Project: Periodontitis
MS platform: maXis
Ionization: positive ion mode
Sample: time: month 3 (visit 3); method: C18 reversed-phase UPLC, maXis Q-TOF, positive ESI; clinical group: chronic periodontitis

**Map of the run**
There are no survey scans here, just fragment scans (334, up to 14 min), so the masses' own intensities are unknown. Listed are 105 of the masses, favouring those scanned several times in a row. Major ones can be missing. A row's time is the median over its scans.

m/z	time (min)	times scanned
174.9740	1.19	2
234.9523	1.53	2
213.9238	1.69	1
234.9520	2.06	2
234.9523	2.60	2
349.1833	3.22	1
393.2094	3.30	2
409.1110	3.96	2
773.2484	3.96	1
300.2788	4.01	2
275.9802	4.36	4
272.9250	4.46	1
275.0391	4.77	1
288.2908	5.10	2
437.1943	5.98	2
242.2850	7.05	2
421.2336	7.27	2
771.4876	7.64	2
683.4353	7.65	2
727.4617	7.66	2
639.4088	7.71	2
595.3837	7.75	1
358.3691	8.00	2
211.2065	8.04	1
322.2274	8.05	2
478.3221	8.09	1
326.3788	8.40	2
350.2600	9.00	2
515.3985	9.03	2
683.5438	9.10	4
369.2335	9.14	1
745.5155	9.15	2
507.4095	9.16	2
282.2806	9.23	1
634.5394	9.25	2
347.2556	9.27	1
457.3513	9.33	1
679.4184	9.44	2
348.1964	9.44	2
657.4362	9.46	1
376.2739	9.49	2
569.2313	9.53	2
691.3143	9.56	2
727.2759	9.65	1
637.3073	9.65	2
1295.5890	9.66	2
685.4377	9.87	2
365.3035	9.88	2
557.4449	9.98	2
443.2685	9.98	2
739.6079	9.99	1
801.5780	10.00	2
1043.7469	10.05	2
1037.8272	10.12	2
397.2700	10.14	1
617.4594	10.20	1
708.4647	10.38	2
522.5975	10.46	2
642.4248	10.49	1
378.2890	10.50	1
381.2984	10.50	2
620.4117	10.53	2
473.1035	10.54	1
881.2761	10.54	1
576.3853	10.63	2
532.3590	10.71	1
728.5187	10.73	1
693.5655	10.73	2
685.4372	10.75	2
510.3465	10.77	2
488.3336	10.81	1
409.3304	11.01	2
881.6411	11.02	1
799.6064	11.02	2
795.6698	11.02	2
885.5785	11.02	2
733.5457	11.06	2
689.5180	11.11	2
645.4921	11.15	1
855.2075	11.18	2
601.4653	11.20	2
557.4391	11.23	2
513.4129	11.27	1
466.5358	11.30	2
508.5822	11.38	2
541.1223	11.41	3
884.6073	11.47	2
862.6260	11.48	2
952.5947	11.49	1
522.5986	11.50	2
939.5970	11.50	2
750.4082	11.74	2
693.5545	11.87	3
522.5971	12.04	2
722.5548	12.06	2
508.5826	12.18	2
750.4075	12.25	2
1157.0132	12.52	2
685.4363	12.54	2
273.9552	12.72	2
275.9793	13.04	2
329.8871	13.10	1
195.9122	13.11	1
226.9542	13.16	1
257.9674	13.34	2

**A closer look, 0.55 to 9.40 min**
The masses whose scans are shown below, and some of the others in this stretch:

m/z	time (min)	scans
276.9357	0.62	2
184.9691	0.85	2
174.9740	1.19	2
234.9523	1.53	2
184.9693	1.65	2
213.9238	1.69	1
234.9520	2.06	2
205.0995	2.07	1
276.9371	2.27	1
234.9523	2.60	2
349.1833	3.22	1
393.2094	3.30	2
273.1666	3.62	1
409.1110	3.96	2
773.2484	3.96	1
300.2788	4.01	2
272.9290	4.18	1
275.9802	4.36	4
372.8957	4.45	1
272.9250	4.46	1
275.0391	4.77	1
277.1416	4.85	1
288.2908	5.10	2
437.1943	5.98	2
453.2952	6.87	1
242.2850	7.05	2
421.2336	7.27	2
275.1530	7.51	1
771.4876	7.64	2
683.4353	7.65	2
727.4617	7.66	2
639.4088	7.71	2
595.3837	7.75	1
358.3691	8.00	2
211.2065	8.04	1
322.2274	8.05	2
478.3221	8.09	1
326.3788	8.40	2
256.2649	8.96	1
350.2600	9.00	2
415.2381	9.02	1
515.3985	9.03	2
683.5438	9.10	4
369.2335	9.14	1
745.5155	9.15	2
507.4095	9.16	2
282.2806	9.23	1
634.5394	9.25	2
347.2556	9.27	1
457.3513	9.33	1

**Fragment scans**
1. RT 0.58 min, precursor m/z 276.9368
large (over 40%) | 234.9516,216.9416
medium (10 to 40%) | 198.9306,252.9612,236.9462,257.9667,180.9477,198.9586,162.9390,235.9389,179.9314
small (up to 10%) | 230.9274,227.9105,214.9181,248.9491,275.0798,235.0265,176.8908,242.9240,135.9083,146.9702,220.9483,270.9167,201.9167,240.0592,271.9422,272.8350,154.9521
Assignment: Likely inorganic or metal-containing ion. A better scan would help confirm this.

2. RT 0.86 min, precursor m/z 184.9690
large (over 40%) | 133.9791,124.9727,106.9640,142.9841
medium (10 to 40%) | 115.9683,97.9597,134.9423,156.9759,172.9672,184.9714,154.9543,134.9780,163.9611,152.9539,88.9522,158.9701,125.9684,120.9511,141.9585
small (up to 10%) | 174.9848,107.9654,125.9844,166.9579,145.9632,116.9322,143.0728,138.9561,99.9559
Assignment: Likely inorganic or metal-containing ion.

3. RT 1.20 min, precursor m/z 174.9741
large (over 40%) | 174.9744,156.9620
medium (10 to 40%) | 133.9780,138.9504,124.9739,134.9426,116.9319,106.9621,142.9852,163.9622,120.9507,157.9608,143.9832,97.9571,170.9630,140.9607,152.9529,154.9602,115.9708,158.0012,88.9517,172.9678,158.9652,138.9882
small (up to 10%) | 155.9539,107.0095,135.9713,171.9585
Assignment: Likely inorganic or metal-containing ion.

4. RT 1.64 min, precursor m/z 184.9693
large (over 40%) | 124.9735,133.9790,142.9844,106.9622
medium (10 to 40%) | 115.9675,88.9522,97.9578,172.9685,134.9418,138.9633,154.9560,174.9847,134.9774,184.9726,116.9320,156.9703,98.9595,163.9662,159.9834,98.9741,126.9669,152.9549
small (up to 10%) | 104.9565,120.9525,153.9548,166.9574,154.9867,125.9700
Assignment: Likely inorganic or metal-containing ion.

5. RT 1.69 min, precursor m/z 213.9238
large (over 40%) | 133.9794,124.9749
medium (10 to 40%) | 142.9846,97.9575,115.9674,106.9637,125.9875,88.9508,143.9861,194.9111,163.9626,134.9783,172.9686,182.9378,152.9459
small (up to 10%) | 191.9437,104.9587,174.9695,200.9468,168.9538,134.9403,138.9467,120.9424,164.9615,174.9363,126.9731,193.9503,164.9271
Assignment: Likely inorganic or metal-containing ion.

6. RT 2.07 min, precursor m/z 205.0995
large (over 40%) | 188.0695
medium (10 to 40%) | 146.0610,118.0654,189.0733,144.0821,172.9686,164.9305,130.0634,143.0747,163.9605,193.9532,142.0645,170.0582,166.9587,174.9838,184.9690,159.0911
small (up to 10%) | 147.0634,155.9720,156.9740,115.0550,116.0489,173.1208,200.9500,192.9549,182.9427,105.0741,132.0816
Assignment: Ion formula probably C11H13N2O2+. A better scan would help confirm this.
Assigned peaks: 115.0550 C9H7+ (loss of C2H6N2O2) | 116.0489 C8H6N+ (loss of C3H7NO2) | 118.0654 C8H8N+ (loss of C3H5NO2) | 132.0816 C9H10N+ (loss of C2H3NO2) | 142.0645 C10H8N+ (loss of CH5NO2) | 144.0821 C10H10N+ (loss of CH3NO2) | 146.0610 C9H8NO+ (loss of C2H5NO) | 159.0911 C10H11N2+ (loss of CH2O2) | 188.0695 C11H10NO2+ (loss of NH3)
Possible structures for C11H12N2O2 [M+H]+ (probability): Tryptophan, NC(Cc1c[nH]c2ccccc12)C(=O)O: 0.19 | other: 0.81

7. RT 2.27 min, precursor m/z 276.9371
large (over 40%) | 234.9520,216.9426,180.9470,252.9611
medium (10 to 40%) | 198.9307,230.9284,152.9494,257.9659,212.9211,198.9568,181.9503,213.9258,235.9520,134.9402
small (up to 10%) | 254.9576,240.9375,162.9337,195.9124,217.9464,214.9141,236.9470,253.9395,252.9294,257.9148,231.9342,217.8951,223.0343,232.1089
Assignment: Likely inorganic or metal-containing ion.

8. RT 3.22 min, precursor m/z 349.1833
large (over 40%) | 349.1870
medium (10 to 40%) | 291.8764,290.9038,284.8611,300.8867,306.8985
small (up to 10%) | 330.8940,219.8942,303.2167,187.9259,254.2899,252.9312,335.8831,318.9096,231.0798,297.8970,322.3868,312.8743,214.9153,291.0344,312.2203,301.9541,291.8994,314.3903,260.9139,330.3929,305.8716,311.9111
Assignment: Composition C14H30NaO8+; not identified further. Another ion of the same compound would help confirm this.

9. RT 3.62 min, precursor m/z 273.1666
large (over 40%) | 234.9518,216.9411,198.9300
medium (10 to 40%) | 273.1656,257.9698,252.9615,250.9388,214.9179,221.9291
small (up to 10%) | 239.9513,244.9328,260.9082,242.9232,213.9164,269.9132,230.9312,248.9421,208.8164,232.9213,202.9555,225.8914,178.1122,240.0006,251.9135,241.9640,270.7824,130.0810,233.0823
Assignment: Likely inorganic or metal-containing ion. A better scan would help confirm this.

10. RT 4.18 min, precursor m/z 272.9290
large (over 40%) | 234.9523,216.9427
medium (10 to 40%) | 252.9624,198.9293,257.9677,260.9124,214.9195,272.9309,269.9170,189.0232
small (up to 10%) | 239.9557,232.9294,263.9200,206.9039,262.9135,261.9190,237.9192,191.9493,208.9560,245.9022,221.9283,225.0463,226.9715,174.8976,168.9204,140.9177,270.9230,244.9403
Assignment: Likely inorganic or metal-containing ion. A better scan would help confirm this.

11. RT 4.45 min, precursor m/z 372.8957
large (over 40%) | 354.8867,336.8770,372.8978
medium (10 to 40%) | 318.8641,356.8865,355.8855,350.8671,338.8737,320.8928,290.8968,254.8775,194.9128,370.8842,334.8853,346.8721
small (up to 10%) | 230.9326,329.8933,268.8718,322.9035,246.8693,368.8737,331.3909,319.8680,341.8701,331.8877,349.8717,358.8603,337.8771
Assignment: Neutral losses: H2O to 354.8867, 2 H2O to 336.8770, 3 H2O to 318.8641.

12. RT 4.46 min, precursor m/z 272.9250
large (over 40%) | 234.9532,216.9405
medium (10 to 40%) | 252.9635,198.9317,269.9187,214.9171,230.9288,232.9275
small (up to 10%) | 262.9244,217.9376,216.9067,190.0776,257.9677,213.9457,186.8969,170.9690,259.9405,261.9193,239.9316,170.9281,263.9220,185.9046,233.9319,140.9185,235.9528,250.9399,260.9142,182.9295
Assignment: Likely inorganic or metal-containing ion.

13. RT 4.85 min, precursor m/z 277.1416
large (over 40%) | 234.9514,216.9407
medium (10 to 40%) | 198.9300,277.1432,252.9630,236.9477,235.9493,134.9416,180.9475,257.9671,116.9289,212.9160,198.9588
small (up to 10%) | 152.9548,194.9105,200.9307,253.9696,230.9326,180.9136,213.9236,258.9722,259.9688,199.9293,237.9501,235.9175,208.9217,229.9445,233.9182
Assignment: Likely inorganic or metal-containing ion. A better scan would help confirm this.

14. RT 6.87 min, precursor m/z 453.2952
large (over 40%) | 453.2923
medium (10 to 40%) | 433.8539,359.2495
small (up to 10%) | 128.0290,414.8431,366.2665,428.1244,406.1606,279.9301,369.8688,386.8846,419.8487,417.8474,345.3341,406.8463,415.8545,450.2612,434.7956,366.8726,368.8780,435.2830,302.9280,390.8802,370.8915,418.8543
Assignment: Ion formula probably C22H42N2NaO6+. Another ion of the same compound would help confirm this.

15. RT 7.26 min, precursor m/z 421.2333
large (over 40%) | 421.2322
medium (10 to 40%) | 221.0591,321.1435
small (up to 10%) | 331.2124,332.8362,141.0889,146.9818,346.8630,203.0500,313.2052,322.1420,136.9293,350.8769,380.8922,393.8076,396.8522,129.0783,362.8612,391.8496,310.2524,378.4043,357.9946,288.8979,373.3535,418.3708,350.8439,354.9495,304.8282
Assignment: Ion formula probably C18H39NaO7P+.

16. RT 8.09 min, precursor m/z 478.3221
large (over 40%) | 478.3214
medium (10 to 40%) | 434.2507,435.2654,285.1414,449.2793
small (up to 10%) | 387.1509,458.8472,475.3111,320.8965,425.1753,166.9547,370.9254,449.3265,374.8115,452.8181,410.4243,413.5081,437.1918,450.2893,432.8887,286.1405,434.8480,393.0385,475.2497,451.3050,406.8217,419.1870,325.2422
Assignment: Ion formula probably C33H40N3+. A better scan would help confirm this.

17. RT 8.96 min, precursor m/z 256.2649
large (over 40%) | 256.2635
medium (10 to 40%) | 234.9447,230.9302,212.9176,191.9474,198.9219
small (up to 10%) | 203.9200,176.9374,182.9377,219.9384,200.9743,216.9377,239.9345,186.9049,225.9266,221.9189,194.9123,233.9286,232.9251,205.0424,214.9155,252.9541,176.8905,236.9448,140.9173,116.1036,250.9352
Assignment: Ion formula probably C16H34NO+. This spectrum alone may not be enough to confirm it.

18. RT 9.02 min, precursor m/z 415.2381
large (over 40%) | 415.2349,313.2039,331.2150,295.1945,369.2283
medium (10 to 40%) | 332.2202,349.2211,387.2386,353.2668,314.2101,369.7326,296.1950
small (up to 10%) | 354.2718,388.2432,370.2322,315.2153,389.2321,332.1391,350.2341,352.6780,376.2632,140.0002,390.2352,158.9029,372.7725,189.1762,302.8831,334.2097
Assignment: No annotation.

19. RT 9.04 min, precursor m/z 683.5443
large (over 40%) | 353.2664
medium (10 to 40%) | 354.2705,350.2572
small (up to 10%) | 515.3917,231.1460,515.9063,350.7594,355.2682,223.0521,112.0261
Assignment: Composition C38H76NaO8+; not identified further.

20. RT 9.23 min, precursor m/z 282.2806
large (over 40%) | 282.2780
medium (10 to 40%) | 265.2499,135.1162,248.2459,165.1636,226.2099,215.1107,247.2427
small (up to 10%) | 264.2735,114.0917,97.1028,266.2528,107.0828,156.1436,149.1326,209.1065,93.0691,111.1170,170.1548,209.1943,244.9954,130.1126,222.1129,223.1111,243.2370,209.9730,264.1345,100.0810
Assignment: Composition C18H36NO+; not identified further.

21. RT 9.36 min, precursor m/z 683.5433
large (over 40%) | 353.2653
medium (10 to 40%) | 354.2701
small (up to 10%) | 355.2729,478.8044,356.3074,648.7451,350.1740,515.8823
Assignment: Composition C38H76NaO8+; not identified further.

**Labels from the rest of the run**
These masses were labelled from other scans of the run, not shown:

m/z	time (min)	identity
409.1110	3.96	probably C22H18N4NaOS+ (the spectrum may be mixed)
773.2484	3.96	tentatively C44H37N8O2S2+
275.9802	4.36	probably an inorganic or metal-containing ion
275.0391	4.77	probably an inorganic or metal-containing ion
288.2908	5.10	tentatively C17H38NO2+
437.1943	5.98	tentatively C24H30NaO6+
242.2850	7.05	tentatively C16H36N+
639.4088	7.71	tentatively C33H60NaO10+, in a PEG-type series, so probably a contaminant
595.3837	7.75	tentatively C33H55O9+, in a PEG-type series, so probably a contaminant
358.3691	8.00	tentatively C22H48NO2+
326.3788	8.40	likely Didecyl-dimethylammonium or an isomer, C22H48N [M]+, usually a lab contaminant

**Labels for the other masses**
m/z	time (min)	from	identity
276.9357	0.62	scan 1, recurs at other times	probably an inorganic or metal-containing ion (perhaps background, or a peak's tail)
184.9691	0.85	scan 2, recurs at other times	probably an inorganic or metal-containing ion (perhaps background, or a peak's tail)
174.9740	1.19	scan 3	probably an inorganic or metal-containing ion
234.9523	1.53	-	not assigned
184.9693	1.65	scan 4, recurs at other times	probably an inorganic or metal-containing ion (perhaps background, or a peak's tail)
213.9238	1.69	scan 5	probably an inorganic or metal-containing ion
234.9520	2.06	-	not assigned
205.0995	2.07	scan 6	tentatively C11H13N2O2+
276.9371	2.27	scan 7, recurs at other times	probably an inorganic or metal-containing ion (perhaps background, or a peak's tail)
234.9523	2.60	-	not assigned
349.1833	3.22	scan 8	probably C14H30NaO8+
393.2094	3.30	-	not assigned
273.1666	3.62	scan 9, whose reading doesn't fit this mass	not assigned
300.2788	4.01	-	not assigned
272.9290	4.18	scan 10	probably an inorganic or metal-containing ion
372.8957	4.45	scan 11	not assigned
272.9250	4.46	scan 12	probably an inorganic or metal-containing ion
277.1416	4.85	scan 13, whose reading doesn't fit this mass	not assigned
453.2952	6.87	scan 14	tentatively C22H42N2NaO6+
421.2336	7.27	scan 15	tentatively C18H39NaO7P+
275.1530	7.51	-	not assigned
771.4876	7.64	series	likely a PEG-type polymer or detergent, one of a series 44.026 Da apart in neutral mass
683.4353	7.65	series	likely a PEG-type polymer or detergent, one of a series 44.026 Da apart in neutral mass
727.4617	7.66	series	likely a PEG-type polymer or detergent, one of a series 44.026 Da apart in neutral mass
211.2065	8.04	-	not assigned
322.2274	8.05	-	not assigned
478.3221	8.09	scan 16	tentatively C33H40N3+
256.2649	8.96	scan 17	tentatively C16H34NO+
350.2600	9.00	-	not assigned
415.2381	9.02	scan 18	not assigned
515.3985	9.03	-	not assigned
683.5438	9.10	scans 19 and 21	C38H76NaO8+
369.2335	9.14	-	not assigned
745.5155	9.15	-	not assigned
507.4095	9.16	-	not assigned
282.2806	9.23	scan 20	probably C18H36NO+
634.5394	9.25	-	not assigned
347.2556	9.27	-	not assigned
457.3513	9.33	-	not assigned